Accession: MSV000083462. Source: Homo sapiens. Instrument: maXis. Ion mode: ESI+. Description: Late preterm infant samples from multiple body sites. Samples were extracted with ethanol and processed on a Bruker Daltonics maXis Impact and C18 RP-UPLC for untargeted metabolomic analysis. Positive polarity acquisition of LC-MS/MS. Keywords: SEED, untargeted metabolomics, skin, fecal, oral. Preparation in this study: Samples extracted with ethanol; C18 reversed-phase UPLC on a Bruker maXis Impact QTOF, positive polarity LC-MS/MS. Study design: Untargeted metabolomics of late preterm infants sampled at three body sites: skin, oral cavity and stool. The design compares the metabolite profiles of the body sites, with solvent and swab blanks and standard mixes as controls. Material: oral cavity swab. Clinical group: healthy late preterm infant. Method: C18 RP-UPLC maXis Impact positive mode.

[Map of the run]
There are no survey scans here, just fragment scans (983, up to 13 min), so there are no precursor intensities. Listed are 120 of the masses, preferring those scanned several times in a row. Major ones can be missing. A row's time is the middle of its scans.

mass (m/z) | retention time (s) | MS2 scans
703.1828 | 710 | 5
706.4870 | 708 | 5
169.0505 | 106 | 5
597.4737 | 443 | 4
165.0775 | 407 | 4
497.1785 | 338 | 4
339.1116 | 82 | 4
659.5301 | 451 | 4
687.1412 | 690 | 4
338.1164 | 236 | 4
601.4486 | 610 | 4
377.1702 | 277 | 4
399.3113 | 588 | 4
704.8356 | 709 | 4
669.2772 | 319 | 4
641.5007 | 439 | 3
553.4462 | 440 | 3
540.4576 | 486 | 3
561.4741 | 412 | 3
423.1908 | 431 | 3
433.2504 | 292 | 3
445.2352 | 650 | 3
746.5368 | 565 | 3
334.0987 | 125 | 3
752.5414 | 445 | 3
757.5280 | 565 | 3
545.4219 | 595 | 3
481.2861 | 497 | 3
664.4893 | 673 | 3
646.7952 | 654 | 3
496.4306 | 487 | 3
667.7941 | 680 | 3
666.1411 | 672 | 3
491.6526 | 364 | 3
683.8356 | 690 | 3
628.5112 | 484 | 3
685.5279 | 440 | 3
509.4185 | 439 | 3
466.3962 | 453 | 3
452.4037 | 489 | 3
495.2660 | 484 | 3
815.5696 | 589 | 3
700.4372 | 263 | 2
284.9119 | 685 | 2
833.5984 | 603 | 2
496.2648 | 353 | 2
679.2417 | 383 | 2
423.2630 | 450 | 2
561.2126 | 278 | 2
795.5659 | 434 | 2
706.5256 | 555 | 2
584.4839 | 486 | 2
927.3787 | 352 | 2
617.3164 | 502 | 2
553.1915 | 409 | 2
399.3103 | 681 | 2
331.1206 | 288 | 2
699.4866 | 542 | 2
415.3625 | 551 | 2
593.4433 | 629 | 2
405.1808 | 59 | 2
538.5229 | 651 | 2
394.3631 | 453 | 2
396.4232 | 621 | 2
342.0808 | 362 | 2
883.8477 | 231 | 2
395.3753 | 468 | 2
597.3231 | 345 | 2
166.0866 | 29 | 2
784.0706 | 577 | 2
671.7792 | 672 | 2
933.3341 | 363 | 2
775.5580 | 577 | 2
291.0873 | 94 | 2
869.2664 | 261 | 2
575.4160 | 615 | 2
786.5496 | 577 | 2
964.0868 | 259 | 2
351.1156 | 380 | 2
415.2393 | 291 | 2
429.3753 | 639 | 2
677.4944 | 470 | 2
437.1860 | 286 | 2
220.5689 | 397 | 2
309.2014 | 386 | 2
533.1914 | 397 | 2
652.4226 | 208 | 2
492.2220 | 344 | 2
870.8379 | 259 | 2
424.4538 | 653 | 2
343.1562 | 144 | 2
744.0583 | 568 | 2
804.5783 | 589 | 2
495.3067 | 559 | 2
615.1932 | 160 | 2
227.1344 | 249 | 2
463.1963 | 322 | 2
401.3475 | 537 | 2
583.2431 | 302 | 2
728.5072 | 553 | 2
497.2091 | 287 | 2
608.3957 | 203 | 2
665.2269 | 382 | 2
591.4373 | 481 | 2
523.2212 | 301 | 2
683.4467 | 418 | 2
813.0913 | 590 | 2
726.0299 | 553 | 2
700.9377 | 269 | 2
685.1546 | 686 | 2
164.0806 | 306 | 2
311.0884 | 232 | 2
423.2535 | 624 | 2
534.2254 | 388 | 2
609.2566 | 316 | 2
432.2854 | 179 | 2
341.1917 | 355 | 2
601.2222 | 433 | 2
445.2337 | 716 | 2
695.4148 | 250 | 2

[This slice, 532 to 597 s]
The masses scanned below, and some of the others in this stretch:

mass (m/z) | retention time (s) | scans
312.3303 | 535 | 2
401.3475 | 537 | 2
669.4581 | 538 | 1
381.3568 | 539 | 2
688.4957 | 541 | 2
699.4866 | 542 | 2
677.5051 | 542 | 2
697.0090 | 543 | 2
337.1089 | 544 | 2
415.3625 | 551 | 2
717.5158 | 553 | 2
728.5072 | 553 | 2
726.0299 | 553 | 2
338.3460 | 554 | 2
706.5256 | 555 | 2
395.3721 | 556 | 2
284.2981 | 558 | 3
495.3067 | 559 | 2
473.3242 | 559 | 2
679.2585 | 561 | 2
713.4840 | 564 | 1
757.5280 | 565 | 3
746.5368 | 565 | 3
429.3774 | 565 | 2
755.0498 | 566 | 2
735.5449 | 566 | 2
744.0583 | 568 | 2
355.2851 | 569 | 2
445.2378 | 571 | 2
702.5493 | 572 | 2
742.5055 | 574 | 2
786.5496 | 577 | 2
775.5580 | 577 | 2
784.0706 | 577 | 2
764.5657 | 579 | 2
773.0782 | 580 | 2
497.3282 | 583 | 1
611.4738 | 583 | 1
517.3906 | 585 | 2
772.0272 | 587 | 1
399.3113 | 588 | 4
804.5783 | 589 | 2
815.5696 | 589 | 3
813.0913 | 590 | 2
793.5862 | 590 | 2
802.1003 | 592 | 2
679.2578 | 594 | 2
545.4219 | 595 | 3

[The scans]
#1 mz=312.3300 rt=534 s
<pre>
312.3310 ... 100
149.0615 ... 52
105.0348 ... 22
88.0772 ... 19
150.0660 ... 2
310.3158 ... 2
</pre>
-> The ion is C20H42NO+. A better scan would help confirm this.

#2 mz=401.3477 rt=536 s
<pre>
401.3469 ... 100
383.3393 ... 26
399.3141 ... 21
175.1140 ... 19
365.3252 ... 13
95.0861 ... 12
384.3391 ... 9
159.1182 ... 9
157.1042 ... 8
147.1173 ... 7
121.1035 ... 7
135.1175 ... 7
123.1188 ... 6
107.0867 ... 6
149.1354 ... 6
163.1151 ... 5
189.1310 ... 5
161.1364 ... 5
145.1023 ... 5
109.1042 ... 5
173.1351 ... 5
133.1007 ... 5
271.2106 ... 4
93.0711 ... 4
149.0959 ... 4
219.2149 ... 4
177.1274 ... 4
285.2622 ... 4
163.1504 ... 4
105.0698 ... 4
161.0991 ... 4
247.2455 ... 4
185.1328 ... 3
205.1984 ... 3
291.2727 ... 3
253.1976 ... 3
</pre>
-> C27H45O2+; most likely C27H44O2 as [M+H]+. No structure assigned. A better scan would help confirm this.
Candidates for C27H44O2 [M+H]+, with the chance of each:
23% 7-Oxocholesterol, CC(C)CCCC(C)C1CCC2C3C(=O)C=C4CC(O)CCC4(C)C3CCC12C
7% CC(C)CCCC(C)C1CCC2C3C(=O)C=C4CCCC(O)C4(C)C3CCC12C
6% CC(C)CCCC(C)C1CCC2C3C(C=O)=C4CC(O)CCC4(C)C3CCC12C
64% other
Peaks:
401.3469 C27H45O2+ (precursor)
365.3252 C27H41+ (loss of 2 H2O)
291.2727 C20H35O+ (loss of C7H10O)
285.2622 C21H33+ (loss of C6H12O2)
247.2455 C18H31+ (loss of C9H14O2)
205.1984 C15H25+ (loss of C12H20O2)
185.1328 C14H17+
177.1274 C12H17O+
175.1140 C12H15O+
173.1351 C13H17+
163.1504 C12H19+
159.1182 C12H15+
149.0959 C10H13O+
147.1173 C11H15+
145.1023 C11H13+
135.1175 C10H15+
133.1007 C10H13+
123.1188 C9H15+
121.1035 C9H13+
107.0867 C8H11+
105.0698 C8H9+
95.0861 C7H11+
93.0711 C7H9+

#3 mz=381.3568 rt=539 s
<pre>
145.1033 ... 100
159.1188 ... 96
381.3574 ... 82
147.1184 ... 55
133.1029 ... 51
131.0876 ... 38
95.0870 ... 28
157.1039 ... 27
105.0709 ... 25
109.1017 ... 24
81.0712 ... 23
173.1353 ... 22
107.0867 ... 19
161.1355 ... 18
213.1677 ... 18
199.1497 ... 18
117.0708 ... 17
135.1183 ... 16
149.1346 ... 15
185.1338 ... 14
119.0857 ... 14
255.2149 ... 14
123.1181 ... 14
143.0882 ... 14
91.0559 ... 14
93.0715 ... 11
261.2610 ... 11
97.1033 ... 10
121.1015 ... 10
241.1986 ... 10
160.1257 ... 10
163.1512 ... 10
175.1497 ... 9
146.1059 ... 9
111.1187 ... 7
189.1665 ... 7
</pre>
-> C28H45+; most likely C28H48O2 as [M+H-2H2O]+. No structure assigned.
Peaks:
381.3574 C28H45+ (precursor)
261.2610 C19H33+ (loss of C9H12)
255.2149 C19H27+ (loss of C9H18)
241.1986 C18H25+ (loss of C10H20)
199.1497 C15H19+ (loss of C13H26)
189.1665 C14H21+ (loss of C14H24)
185.1338 C14H17+ (loss of C14H28)
175.1497 C13H19+
173.1353 C13H17+
159.1188 C12H15+
149.1346 C11H17+
147.1184 C11H15+
145.1033 C11H13+
135.1183 C10H15+
133.1029 C10H13+
131.0876 C10H11+
123.1181 C9H15+
121.1015 C9H13+
119.0857 C9H11+
117.0708 C9H9+
111.1187 C8H15+
109.1017 C8H13+
107.0867 C8H11+
105.0709 C8H9+
97.1033 C7H13+
95.0870 C7H11+
93.0715 C7H9+
91.0559 C7H7+
81.0712 C6H9+

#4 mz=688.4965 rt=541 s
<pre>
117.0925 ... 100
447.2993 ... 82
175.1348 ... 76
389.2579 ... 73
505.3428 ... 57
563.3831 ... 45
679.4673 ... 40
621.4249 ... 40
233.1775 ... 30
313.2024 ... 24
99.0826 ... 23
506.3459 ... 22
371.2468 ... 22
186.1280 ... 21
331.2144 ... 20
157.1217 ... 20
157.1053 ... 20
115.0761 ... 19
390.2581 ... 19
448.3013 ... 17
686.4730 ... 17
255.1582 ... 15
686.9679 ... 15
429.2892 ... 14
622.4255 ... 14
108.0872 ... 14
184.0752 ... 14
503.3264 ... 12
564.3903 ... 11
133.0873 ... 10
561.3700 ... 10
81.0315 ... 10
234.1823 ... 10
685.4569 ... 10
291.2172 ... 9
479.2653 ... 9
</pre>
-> Best ion formula, uncertain: C37H70NO10+. This ion alone may not settle the call.
Peaks:
563.3831 C29H55O10+ (loss of C8H15N)
561.3700 C29H53O10+ (loss of C8H17N)
505.3428 C26H49O9+ (loss of C11H21NO)
503.3264 C26H47O9+ (loss of C11H23NO)
447.2993 C23H43O8+
429.2892 C23H41O7+
389.2579 C20H37O7+
371.2468 C20H35O6+
331.2144 C17H31O6+
313.2024 C17H29O5+
291.2172 C15H31O5+
255.1582 C14H23O4+
233.1775 C12H25O4+
186.1280 C13H16N+
184.0752 C12H10NO+
175.1348 C9H19O3+
157.1217 C9H17O2+
117.0925 C6H13O2+
115.0761 C6H11O2+
99.0826 C6H11O+

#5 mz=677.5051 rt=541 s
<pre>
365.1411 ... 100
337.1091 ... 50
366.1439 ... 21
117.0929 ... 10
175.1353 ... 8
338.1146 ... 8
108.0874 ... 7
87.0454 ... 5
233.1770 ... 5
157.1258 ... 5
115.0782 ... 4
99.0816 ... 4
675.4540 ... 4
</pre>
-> Best ion formula, uncertain: C37H70N2NaO7+. A better scan would help confirm this.

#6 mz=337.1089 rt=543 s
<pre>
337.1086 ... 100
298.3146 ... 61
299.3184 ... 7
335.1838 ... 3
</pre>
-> Best ion formula, uncertain: C18H18NaO5+. A better scan would help confirm this.

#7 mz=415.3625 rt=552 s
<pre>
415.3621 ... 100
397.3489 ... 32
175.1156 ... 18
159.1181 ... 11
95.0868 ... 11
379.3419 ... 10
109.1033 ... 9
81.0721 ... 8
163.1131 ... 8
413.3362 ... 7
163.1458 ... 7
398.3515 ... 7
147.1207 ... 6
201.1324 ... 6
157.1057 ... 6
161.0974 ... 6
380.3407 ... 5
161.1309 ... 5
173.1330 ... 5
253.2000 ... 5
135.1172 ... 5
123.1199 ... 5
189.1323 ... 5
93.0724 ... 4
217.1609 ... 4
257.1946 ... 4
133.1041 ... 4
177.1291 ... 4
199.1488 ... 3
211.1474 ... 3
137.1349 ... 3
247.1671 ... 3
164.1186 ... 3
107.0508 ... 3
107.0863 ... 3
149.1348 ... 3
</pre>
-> C28H47O2+; most likely C28H46O2 as [M+H]+. No structure assigned. Class: Steroids and steroid derivatives. A better scan would help confirm this.
Candidates for C28H46O2 [M+H]+, with the chance of each:
12% CC(C)C(C)CCC(C)C1CCC2C3C(C=O)=C4CC(O)CCC4(C)C3CCC12C
7% CC(CCCC(C)(C)C)C1CCC2C3C(=O)C=C4CC(O)CCC4(C)C3CCC12C
5% 7-Ketocampesterol, CC(C)C(C)CCC(C)C1CCC2C3C(=O)C=C4CC(O)CCC4(C)C3CCC12C
76% other
Peaks:
415.3621 C28H47O2+ (precursor)
397.3489 C28H45O+ (loss of H2O)
379.3419 C28H43+ (loss of 2 H2O)
217.1609 C15H21O+ (loss of C13H26O)
211.1474 C16H19+
199.1488 C15H19+
177.1291 C12H17O+
173.1330 C13H17+
163.1131 C11H15O+
161.0974 C11H13O+
159.1181 C12H15+
149.1348 C11H17+
137.1349 C10H17+
135.1172 C10H15+
109.1033 C8H13+
107.0863 C8H11+
107.0508 C7H7O+
95.0868 C7H11+
81.0721 C6H9+

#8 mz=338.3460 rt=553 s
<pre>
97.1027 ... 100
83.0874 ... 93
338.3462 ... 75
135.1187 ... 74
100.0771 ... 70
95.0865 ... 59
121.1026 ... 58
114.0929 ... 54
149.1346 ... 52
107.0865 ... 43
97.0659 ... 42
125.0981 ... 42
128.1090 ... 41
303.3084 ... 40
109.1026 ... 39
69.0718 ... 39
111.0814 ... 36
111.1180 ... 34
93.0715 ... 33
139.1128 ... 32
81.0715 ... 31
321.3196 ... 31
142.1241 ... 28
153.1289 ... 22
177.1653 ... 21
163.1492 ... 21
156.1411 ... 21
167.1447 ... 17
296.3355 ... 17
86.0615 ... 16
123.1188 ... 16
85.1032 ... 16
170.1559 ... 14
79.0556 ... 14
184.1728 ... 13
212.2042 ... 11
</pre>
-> C22H44NO+; most likely C22H43NO as [M+H]+. No structure assigned. Class: Fatty Acyls.
Peaks:
338.3462 C22H44NO+ (precursor)
321.3196 C22H41O+ (loss of NH3)
303.3084 C22H39+ (loss of H2O + NH3)
296.3355 C20H42N+ (loss of C2H2O)
212.2042 C13H26NO+ (loss of C9H18)
177.1653 C13H21+
170.1559 C10H20NO+ (loss of C12H24)
167.1447 C11H19O+ (loss of C11H25N)
163.1492 C12H19+
153.1289 C10H17O+ (loss of C12H27N)
149.1346 C11H17+
142.1241 C8H16NO+ (loss of C14H28)
139.1128 C9H15O+ (loss of C13H29N)
135.1187 C10H15+
128.1090 C7H14NO+
125.0981 C8H13O+
123.1188 C9H15+
121.1026 C9H13+
114.0929 C6H12NO+
111.1180 C8H15+
111.0814 C7H11O+
109.1026 C8H13+
107.0865 C8H11+
100.0771 C5H10NO+
97.1027 C7H13+
97.0659 C6H9O+
95.0865 C7H11+
93.0715 C7H9+
86.0615 C4H8NO+
85.1032 C6H13+
83.0874 C6H11+
81.0715 C6H9+
79.0556 C6H7+
69.0718 C5H9+

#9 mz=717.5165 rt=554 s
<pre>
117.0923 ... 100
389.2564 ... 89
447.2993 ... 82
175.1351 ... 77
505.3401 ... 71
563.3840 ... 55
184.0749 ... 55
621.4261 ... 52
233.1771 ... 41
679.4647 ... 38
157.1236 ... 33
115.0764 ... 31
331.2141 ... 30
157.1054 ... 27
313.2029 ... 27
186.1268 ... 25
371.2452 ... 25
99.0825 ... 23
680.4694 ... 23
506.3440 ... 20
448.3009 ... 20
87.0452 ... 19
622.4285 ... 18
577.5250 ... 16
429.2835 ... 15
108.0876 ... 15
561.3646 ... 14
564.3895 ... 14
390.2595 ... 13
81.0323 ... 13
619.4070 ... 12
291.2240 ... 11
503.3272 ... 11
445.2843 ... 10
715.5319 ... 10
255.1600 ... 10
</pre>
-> Fragments with one fitting formula: 99.0825 C6H11O+, 87.0452 C4H7O2+. Candidate ion formulas, none certain: C39H73O11+ 0.14. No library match.

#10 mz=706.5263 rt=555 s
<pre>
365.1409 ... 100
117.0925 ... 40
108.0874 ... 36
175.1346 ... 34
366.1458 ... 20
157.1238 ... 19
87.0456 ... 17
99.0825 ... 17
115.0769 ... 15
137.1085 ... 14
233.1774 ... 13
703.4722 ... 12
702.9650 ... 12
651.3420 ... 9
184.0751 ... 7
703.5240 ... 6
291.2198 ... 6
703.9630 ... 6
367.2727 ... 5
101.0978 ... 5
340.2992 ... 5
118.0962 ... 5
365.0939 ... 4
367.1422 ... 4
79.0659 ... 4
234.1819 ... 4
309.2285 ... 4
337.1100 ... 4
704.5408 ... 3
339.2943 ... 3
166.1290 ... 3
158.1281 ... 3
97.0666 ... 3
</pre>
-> Fragments with one fitting formula: 137.1085 C8H13N2+, 99.0825 C6H11O+, 87.0456 C4H7O2+. No formula scored well. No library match.

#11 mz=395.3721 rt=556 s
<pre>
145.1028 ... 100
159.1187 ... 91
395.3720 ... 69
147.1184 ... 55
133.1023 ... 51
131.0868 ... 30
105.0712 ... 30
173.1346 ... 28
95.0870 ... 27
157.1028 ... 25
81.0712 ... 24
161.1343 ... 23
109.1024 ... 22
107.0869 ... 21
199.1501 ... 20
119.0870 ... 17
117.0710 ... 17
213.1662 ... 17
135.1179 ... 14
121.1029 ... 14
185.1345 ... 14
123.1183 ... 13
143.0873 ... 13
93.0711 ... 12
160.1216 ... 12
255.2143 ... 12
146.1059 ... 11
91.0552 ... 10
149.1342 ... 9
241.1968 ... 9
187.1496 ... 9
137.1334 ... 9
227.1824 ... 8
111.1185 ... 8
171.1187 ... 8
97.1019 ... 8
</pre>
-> Best ion formula, uncertain: C29H47+. A better scan would help confirm this.
Candidates, with the chance of each:
15% Ikshusterol, CCC(CCC(C)C1CCC2C3C(O)C=C4CC(O)CCC4(C)C3CCC12C)C(C)C as [M+H-2H2O]+
4% Stigmast-4-ene-3,6-diol, CCC(CCC(C)C1CCC2C3CC(O)C4=CC(O)CCC4(C)C3CCC12C)C(C)C as [M+H-2H2O]+
3% CCC(CCC(C)C1CCC2C3C=CC4=CC=CCC4(C)C3CCC12C)C(C)C as [M+H]+
78% other
Peaks:
395.3720 C29H47+ (precursor)
255.2143 C19H27+ (loss of C10H20)
241.1968 C18H25+ (loss of C11H22)
227.1824 C17H23+ (loss of C12H24)
213.1662 C16H21+ (loss of C13H26)
199.1501 C15H19+ (loss of C14H28)
187.1496 C14H19+
185.1345 C14H17+
173.1346 C13H17+
171.1187 C13H15+
161.1343 C12H17+
159.1187 C12H15+
157.1028 C12H13+
149.1342 C11H17+
147.1184 C11H15+
145.1028 C11H13+
143.0873 C11H11+
137.1334 C10H17+
135.1179 C10H15+
133.1023 C10H13+
131.0868 C10H11+
123.1183 C9H15+
121.1029 C9H13+
119.0870 C9H11+
117.0710 C9H9+
111.1185 C8H15+
109.1024 C8H13+
107.0869 C8H11+
105.0712 C8H9+
97.1019 C7H13+
95.0870 C7H11+
93.0711 C7H9+
91.0552 C7H7+
81.0712 C6H9+

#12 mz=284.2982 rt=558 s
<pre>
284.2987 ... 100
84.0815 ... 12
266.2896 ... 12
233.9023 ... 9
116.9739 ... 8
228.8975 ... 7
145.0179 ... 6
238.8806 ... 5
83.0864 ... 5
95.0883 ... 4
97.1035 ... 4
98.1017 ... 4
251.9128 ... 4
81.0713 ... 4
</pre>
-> C18H38NO+; most likely C18H37NO as [M+H]+. No structure assigned.

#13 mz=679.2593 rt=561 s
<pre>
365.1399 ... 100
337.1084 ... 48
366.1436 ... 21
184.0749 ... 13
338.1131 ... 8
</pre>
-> Candidate ion formulas, none certain: C33H43O15+ 0.39; C31H44NaO15+ 0.10. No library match.

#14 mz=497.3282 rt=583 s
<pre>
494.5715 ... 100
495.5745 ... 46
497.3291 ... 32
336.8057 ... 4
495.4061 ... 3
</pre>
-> The ion is C29H46NaO5+. This ion alone may not settle the call. Much of the strong signal is not assigned to this ion.

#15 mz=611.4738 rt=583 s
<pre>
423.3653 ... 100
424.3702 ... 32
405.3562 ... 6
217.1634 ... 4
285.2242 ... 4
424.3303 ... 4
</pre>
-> C39H63O5+; most likely C39H62O5 as [M+H]+. No structure assigned. Class: Prenol lipids.
Peaks:
423.3653 C30H47O+ (loss of C9H16O4)

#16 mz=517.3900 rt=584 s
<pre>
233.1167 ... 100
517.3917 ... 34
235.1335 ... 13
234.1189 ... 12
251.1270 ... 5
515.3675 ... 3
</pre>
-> Best ion formula, uncertain: C30H54NaO5+. This ion alone may not settle the call.

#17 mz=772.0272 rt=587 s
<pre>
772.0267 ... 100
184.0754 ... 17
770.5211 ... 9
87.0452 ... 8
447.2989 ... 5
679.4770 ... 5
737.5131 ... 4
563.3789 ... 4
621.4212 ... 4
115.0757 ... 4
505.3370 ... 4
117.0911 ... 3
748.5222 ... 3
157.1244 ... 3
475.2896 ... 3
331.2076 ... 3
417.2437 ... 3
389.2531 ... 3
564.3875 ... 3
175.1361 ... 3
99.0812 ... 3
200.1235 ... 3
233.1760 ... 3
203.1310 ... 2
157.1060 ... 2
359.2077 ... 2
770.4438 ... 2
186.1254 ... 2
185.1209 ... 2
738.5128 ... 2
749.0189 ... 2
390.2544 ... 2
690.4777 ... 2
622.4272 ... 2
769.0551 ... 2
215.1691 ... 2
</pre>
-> Fragments with one fitting formula: 87.0452 C4H7O2+. No formula scored well. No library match.

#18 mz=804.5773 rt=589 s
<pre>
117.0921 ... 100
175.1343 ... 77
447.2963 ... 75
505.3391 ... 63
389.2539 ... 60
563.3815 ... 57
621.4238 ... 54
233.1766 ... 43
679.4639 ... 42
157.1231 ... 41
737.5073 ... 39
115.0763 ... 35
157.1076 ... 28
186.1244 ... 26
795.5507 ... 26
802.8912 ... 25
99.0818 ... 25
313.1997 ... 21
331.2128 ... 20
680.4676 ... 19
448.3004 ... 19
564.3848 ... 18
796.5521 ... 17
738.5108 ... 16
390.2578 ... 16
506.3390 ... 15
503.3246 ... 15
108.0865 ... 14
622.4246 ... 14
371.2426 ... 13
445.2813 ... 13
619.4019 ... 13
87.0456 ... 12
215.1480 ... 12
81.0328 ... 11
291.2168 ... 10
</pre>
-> Fragments with one fitting formula: 87.0456 C4H7O2+. No formula scored well. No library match.

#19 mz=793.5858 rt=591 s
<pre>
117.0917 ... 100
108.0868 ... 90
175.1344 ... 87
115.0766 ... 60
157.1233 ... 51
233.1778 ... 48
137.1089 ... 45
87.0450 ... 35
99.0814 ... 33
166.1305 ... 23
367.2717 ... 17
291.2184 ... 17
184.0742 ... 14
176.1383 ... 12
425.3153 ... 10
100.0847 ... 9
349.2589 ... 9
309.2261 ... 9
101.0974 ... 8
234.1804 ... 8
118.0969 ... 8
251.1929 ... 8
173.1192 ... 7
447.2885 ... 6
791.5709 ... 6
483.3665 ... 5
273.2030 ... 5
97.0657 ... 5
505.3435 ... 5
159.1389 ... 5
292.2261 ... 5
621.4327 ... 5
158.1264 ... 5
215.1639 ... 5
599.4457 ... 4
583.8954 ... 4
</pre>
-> Fragments with one fitting formula: 137.1089 C8H13N2+, 87.0450 C4H7O2+. No formula scored well. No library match.

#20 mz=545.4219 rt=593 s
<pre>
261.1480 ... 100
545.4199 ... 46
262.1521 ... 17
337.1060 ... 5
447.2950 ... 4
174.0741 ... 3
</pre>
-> C32H58NaO5+; most likely C32H58O5 as [M+Na]+. No structure assigned.
Candidates for C32H58O5 [M+Na]+, with the chance of each:
4% CCCCCCCCCCCCCCCCCC(=O)OC1CCC(C)C23OC(C)C(CC(O)C12C)C3O (in silico)
3% CCCCCCCCCCCCCCCCCC(=O)OC1CCC(O)C2CC(=O)OC(C)CCCCC12 (in silico)
3% CCCCCCCCCCCCCCCCCOC1OC2OC3(C)CCC4C(C)CCC(C1C)C24OO3 (in silico)
90% other

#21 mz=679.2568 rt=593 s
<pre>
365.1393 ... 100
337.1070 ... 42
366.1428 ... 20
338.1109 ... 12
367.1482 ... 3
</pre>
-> Candidate ion formulas, none certain: C33H43O15+ 0.14; C28H43N2O17+ 0.08. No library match.

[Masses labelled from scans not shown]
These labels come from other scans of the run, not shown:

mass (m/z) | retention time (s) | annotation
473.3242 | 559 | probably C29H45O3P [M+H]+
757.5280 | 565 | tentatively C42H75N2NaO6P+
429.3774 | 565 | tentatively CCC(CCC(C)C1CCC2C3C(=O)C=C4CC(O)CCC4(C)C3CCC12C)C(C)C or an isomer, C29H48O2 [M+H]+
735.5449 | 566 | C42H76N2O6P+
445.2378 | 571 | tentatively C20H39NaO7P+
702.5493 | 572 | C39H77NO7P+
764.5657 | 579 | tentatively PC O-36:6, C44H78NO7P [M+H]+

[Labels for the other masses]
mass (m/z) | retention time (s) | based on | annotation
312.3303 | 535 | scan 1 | probably C20H42NO+
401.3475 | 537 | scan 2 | probably C27H44O2 [M+H]+
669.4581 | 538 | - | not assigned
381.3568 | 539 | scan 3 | probably C28H48O2 [M+H-2H2O]+
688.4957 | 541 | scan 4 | tentatively C37H70NO10+
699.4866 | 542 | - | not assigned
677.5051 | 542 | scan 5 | tentatively C37H70N2NaO7+
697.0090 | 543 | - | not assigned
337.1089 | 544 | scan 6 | tentatively C18H18NaO5+
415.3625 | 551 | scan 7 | probably C28H46O2 [M+H]+
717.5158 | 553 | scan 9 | not assigned
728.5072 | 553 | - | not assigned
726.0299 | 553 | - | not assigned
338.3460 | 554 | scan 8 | probably C22H43NO [M+H]+
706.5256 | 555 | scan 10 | not assigned
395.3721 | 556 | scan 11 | tentatively C29H47+
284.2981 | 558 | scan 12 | probably C18H37NO [M+H]+
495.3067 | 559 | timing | probably [M+Na]+ of the molecule that gives 473.3242 (C29H45O3P)
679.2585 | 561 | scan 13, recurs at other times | not assigned (perhaps background, or a peak's tail)
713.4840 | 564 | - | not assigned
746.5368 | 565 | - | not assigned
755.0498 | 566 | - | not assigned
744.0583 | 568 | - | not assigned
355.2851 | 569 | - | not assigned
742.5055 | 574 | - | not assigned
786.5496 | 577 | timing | probably [M+Na]+ of the molecule that gives 764.5657 (tentatively PC O-36:6)
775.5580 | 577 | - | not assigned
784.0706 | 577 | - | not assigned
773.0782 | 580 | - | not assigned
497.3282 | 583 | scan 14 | probably C29H46NaO5+ (the spectrum may be mixed)
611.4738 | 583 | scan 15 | probably C39H62O5 [M+H]+
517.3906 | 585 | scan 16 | tentatively C30H54NaO5+
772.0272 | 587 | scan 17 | not assigned
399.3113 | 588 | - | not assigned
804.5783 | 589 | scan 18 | not assigned
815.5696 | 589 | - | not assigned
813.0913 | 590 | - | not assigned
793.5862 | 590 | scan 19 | not assigned
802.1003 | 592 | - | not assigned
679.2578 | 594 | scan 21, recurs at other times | not assigned (perhaps background, or a peak's tail)
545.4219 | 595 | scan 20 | probably C32H58O5 [M+Na]+

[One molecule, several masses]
- At 559 s, 2 masses probably come from one molecule, C29H45O3P: 473.3242 [M+H]+ and 495.3067 [M+Na]+.
- At 579 s, 2 masses probably come from one molecule, tentatively PC O-36:6 (C44H78NO7P): 764.5657 [M+H]+ and 786.5496 [M+Na]+.